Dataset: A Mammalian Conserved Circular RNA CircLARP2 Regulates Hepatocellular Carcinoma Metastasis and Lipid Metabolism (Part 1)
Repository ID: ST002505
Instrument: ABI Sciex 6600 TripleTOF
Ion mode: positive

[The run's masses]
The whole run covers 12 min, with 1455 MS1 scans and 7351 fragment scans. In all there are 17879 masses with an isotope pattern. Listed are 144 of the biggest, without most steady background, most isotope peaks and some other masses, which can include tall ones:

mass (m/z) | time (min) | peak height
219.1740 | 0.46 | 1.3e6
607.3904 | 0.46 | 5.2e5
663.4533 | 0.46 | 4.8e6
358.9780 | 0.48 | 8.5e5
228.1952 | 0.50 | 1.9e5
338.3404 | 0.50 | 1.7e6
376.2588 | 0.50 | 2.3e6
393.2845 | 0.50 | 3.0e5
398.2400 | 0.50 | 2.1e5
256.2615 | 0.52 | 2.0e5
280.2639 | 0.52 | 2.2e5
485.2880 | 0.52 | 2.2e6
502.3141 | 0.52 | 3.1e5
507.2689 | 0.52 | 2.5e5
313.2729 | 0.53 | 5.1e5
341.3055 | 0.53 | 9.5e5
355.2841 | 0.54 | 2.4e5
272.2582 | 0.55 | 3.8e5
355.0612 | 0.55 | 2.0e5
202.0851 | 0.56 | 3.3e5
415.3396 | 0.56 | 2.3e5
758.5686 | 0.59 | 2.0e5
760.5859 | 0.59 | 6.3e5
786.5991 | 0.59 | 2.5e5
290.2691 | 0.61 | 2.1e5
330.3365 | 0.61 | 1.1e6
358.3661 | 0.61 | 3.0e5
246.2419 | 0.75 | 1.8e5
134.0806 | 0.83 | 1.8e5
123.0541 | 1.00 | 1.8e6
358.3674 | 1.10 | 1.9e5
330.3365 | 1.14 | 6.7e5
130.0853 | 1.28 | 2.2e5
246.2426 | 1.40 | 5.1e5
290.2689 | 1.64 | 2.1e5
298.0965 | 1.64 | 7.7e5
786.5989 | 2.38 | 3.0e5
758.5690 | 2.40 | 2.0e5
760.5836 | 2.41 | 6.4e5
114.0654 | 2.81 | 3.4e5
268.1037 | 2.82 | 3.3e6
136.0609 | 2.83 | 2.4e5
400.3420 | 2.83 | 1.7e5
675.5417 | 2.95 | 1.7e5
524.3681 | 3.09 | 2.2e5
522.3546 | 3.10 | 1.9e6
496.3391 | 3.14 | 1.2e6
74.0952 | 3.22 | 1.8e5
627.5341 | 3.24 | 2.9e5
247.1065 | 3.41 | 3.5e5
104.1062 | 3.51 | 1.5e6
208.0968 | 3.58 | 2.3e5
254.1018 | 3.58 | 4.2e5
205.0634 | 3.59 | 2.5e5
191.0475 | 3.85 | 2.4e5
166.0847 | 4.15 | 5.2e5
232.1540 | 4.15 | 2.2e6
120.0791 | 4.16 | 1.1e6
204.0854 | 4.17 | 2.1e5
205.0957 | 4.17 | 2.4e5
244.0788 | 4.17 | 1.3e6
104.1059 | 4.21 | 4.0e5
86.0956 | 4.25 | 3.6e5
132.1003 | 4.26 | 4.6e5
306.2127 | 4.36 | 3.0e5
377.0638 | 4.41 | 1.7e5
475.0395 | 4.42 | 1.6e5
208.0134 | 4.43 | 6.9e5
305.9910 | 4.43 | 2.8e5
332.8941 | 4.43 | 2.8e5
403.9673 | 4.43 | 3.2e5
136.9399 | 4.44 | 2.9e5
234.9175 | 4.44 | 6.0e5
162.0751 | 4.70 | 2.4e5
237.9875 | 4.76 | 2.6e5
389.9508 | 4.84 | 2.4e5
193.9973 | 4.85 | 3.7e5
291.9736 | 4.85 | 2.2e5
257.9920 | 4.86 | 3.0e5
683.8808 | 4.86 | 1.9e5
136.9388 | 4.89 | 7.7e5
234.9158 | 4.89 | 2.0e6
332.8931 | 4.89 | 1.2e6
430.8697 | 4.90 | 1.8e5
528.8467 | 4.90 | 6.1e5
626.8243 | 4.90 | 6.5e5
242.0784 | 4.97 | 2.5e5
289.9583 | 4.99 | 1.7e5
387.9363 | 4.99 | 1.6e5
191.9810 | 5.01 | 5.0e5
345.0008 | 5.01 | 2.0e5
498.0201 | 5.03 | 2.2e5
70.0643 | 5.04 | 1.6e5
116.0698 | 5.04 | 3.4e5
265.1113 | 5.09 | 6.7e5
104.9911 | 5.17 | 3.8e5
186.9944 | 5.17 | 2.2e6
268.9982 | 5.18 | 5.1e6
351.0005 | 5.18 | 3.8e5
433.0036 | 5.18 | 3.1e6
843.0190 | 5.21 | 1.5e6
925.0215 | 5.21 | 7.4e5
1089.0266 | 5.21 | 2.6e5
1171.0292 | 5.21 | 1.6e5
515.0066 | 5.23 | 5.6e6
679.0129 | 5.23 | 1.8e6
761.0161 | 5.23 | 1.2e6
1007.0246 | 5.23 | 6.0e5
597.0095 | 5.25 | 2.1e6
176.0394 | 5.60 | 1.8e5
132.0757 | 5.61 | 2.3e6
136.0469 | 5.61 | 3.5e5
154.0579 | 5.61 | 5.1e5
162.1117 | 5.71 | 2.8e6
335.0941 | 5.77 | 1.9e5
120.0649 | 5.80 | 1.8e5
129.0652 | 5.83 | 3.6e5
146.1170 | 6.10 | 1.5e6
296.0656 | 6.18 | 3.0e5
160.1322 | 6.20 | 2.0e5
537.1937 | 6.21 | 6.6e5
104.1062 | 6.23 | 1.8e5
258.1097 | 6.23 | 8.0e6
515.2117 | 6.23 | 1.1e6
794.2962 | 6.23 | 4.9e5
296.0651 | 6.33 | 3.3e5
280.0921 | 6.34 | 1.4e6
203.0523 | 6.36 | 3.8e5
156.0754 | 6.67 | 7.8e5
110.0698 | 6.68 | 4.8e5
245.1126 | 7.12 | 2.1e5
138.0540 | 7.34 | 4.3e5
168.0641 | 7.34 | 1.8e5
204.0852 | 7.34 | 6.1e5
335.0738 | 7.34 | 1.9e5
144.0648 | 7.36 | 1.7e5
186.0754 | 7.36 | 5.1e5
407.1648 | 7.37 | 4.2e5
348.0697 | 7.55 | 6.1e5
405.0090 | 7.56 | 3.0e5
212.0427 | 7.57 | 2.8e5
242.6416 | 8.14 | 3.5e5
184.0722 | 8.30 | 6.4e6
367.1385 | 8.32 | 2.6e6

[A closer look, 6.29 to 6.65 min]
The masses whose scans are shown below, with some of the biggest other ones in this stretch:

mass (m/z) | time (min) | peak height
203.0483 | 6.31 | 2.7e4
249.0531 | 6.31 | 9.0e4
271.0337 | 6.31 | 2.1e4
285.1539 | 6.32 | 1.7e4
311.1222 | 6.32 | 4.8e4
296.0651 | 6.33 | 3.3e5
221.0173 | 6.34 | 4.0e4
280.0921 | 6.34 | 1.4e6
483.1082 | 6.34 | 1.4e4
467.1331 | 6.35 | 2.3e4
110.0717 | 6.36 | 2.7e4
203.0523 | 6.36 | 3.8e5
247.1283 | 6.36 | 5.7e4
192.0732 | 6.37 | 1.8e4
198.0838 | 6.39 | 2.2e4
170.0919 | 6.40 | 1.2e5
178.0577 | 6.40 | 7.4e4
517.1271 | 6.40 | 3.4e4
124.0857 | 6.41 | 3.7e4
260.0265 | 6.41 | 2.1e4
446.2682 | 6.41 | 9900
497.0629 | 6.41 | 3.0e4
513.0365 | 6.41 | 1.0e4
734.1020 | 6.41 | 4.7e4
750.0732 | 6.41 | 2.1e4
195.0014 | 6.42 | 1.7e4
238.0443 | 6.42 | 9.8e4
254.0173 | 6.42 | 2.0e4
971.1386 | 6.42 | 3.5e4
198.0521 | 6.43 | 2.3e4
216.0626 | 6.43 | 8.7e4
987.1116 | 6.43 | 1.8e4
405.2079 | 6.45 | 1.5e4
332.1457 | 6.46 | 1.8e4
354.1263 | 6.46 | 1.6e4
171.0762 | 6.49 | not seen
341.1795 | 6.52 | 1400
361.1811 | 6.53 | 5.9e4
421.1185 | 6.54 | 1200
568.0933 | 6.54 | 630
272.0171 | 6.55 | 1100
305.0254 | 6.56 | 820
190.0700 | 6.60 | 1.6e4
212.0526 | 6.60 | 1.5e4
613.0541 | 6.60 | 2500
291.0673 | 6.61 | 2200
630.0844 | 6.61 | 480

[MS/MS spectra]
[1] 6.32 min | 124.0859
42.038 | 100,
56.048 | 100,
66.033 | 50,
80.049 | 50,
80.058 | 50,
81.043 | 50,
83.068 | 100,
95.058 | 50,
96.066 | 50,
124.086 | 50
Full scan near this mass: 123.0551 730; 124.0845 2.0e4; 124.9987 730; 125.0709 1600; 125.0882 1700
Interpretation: The ion is C6H10N3+. Possibly formed in the source. Some main peaks are unassigned, so the spectrum may be mixed.

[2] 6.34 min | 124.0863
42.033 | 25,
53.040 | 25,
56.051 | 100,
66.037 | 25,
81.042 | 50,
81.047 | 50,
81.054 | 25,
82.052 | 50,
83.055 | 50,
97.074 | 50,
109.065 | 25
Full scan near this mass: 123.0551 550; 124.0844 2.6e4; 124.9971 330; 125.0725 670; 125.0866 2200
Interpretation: By mass alone: 56.051 C3H6N+, 42.033 C2H4N+.

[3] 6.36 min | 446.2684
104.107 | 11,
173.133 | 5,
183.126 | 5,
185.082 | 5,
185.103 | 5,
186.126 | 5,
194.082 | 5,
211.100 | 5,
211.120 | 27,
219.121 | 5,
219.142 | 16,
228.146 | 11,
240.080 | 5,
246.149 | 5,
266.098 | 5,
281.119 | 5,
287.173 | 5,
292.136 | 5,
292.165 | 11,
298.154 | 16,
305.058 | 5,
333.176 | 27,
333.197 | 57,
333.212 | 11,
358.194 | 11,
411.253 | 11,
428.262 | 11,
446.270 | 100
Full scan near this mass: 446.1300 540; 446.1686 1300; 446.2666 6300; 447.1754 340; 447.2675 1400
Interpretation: By mass alone: 173.133 C13H17+, 104.107 C5H14NO+. Often a marker: 104.107 (choline); isomers are possible.

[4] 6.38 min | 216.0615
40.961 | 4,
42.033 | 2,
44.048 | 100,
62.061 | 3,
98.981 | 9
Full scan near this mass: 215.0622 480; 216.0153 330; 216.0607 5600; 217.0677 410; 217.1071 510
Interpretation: The ion is C5H15NO6P+.
Fragment ions:
  44.048 C2H6N+

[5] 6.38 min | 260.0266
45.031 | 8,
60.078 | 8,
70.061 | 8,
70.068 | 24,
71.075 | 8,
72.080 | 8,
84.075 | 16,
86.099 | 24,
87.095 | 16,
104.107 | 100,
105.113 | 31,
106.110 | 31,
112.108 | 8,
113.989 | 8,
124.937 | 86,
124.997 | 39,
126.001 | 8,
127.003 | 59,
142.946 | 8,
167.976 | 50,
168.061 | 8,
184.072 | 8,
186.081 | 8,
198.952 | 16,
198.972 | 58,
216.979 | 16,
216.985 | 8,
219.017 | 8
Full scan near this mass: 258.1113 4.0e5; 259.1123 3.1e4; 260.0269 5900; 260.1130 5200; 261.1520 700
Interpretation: Elutes with scan 4, and together they fit one molecule, C5H14NO6P, as [M+H]+ there and [M+2Na-H]+ here. Going by this scan only: By mass alone: 127.003 C5H3O4+. The spectrum may be mixed.

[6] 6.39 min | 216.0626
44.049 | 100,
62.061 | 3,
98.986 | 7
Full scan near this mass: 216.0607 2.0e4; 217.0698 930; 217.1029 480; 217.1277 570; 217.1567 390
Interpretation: [M+H]+ of C5H14NO6P, probably glycerol-3-phosphoethanolamine, NCCOP(=O)(O)OCC(O)CO.
Fragment ions:
  44.049 C2H6N+
Candidates for C5H14NO6P [M+H]+, with the chance of each:
  glycerol-3-phosphoethanolamine, NCCOP(=O)(O)OCC(O)CO, p=77%
  other, p=23%

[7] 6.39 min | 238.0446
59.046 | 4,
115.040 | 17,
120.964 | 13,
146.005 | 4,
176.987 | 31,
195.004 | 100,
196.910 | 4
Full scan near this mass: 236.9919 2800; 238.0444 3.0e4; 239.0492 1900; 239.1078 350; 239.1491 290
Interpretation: Elutes with scan 6, and the two masses fit one molecule, C5H14NO6P, as [M+H]+ there and [M+Na]+ here. [M+Na]+ of C5H14NO6P; best candidate, uncertain: glycerol-3-phosphoethanolamine, NCCOP(=O)(O)OCC(O)CO.
Fragment ions:
  195.004 C3H9NaO6P+ (C2H5N lost)
  115.040 C5H7O3+
Candidates for C5H14NO6P [M+Na]+, with the chance of each:
  glycerol-3-phosphoethanolamine, NCCOP(=O)(O)OCC(O)CO, p=60%
  other, p=40%

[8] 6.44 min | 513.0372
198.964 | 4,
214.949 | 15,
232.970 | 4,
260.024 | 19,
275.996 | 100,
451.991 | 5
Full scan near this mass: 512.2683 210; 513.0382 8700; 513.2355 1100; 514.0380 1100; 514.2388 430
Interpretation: Ranked ion formulas (unconfirmed): C12H20N4NaO13P2+ 0.46.

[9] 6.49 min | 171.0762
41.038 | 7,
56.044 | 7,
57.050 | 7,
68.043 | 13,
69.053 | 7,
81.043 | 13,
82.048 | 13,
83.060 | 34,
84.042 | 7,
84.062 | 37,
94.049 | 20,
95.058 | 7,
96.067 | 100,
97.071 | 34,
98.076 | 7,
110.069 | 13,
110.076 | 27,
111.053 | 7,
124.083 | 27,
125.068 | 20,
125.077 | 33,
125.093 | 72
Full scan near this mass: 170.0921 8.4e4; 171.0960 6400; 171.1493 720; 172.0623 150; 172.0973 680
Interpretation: Likely formula C7H10N2O3 ([M+H]+, ion C7H11N2O3+). Some main peaks are unassigned, so the spectrum may be mixed.

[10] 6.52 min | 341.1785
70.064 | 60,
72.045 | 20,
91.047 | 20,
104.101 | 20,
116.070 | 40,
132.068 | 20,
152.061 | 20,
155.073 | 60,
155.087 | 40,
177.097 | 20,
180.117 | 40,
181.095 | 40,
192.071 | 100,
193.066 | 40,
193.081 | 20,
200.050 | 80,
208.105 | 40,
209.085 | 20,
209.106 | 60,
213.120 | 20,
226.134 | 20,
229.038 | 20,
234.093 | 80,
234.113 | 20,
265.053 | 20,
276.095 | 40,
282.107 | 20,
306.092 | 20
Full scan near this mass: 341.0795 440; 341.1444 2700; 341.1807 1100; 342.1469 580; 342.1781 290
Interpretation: By mass alone: 116.070 C5H10NO2+, 72.045 C3H6NO+, 70.064 C4H8N+. Often a marker: 70.064 (proline immonium); isomers are possible. The spectrum may be mixed.

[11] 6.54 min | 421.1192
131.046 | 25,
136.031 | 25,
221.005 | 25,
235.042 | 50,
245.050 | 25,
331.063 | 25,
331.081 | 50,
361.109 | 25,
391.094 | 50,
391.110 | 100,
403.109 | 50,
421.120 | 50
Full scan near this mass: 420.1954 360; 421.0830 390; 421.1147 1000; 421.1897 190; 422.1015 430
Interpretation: Neutral losses: H2O to 403.109, CH2O to 391.110. Ranked ion formulas (unconfirmed): C21H22N2NaO4S+ 0.09.

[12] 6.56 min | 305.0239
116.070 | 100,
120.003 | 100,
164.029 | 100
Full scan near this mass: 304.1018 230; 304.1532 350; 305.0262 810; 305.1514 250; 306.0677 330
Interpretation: [M+Na]+ of C8H14N2O5S2; best candidate, uncertain: n-monoacetylcystine, CC(=O)NC(CSSCC(N)C(=O)O)C(=O)O. Class: Carboxylic acids and derivatives. This ion alone may not settle the call. The spectrum may be mixed.
Fragment ions:
  116.070 C5H10NO2+

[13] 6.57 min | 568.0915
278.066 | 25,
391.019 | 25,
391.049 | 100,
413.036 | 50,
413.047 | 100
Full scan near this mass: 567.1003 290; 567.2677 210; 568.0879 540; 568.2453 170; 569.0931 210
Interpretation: Ranked ion formulas (unconfirmed): C23H22NO16+ 0.17. The spectrum may be mixed.

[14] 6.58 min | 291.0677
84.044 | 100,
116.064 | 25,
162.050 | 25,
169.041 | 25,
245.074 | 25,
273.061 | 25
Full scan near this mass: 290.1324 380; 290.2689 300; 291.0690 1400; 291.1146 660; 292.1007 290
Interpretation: C14H13FN2O2P+ fits the precursor's mass; [M+H]+ of C14H12FN2O2P. Structure not assigned.

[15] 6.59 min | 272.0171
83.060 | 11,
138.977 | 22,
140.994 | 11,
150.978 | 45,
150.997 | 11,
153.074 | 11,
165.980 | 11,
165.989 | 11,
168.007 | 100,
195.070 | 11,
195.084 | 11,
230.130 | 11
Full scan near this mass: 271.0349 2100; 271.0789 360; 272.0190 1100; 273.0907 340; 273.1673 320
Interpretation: No confident match or formula.

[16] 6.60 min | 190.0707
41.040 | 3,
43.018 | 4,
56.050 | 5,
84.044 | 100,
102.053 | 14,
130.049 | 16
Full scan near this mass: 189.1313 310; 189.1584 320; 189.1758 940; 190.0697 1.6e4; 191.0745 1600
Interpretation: [M+H]+, C7H11NO5, CC(O)=NC(CCC(=O)O)C(=O)O, N-acetyl-dl-glutamic acid [level 2]. Compound class: Organic acids and derivatives / Carboxylic acids and derivatives.
Fragment ions:
  130.049 C5H8NO3+ (*CC(N=C(C)O)C(=O)O)
  84.044 C4H6NO+
  56.050 C3H6N+
  43.018 C2H3O+
  41.040 C3H5+

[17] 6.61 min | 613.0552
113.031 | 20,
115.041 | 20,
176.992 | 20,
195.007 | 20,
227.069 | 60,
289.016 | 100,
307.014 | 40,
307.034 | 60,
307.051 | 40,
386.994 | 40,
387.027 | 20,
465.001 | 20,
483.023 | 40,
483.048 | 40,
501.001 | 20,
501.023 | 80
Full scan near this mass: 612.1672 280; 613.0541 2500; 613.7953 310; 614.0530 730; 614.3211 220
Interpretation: The ion is C18H23N4O16P2+. Class: Pyrimidine nucleotides.

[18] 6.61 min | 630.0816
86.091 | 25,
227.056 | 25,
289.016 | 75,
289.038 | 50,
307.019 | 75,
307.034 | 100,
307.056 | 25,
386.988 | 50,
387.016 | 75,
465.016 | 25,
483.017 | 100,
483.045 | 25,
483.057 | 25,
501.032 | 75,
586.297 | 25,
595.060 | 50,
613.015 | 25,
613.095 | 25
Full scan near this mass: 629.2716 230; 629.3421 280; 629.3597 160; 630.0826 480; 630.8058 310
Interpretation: The ion is C18H26N5O16P2+. This ion alone may not settle the call.

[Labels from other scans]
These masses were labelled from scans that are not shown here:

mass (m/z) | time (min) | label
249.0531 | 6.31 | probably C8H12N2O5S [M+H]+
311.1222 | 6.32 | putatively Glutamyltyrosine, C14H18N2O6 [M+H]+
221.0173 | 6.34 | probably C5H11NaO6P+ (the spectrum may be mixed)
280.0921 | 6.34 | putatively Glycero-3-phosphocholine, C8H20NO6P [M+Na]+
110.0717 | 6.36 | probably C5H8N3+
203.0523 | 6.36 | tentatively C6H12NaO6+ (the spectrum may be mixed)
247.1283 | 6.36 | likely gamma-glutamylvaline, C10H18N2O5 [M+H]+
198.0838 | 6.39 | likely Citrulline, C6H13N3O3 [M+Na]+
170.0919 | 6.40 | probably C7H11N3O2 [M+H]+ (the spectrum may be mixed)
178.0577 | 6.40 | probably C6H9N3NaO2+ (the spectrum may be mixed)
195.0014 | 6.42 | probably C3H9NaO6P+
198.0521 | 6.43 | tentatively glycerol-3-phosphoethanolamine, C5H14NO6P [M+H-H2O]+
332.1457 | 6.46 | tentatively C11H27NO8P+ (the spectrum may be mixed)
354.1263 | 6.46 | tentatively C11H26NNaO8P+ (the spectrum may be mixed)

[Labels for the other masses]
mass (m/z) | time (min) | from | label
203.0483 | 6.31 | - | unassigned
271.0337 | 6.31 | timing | probably [M+Na]+ of the molecule that gives 249.0531 (C8H12N2O5S)
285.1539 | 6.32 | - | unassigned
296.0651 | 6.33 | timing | probably [M+K]+ of the molecule that gives 280.0921 (putatively Glycero-3-phosphocholine)
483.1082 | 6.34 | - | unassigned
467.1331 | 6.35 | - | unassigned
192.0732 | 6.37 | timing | probably [M+Na]+ of the molecule that gives 170.0919 (C7H11N3O2)
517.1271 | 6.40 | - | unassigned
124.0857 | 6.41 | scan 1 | probably C6H10N3+ (the spectrum may be mixed)
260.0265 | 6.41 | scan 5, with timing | probably [M+2Na-H]+ of the molecule that gives 216.0626 (likely glycerol-3-phosphoethanolamine)
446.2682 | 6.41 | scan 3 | unassigned
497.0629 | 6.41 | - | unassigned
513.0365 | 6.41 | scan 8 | unassigned
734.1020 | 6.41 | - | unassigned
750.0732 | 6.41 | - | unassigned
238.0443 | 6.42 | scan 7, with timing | probably [M+Na]+ of the molecule that gives 216.0626 (likely glycerol-3-phosphoethanolamine)
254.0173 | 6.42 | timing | probably [M+K]+ of the molecule that gives 216.0626 (likely glycerol-3-phosphoethanolamine)
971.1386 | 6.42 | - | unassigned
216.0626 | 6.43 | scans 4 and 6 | likely glycerol-3-phosphoethanolamine, C5H14NO6P [M+H]+
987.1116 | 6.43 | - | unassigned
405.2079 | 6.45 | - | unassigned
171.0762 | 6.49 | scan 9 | probably C7H10N2O3 [M+H]+ (the spectrum may be mixed) (not in the survey scan, so doubtful)
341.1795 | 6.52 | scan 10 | unassigned
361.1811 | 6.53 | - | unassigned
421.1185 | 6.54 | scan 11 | unassigned
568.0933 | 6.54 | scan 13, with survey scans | probably an isotope peak of 566.0956
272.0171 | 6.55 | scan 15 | unassigned
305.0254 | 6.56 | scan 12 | tentatively n-monoacetylcystine, C8H14N2O5S2 [M+Na]+ (the spectrum may be mixed)
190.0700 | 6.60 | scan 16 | putatively N-acetyl-dl-glutamic acid, C7H11NO5 [M+H]+
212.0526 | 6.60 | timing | probably [M+Na]+ of the molecule that gives 190.0700 (putatively N-acetyl-dl-glutamic acid)
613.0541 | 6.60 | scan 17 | C18H23N4O16P2+
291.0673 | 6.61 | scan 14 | probably C14H12FN2O2P [M+H]+
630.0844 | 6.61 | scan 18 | probably C18H26N5O16P2+

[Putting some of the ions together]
- At 6.31 min, 2 masses probably come from one molecule, C8H12N2O5S: 249.0531 [M+H]+ and 271.0337 [M+Na]+.
- At 6.34 min, 2 masses probably come from one molecule, putatively Glycero-3-phosphocholine (C8H20NO6P): 280.0921 [M+Na]+ and 296.0651 [M+K]+.
- At 6.40 min, 2 masses probably come from one molecule, C7H11N3O2: 170.0919 [M+H]+ and 192.0732 [M+Na]+.
- At 6.43 min, 4 masses probably come from one molecule, likely glycerol-3-phosphoethanolamine (C5H14NO6P): 216.0626 [M+H]+, 238.0443 [M+Na]+, 254.0173 [M+K]+ and 260.0265 [M+2Na-H]+.
- At 6.60 min, 2 masses probably come from one molecule, putatively N-acetyl-dl-glutamic acid (C7H11NO5): 190.0700 [M+H]+ and 212.0526 [M+Na]+.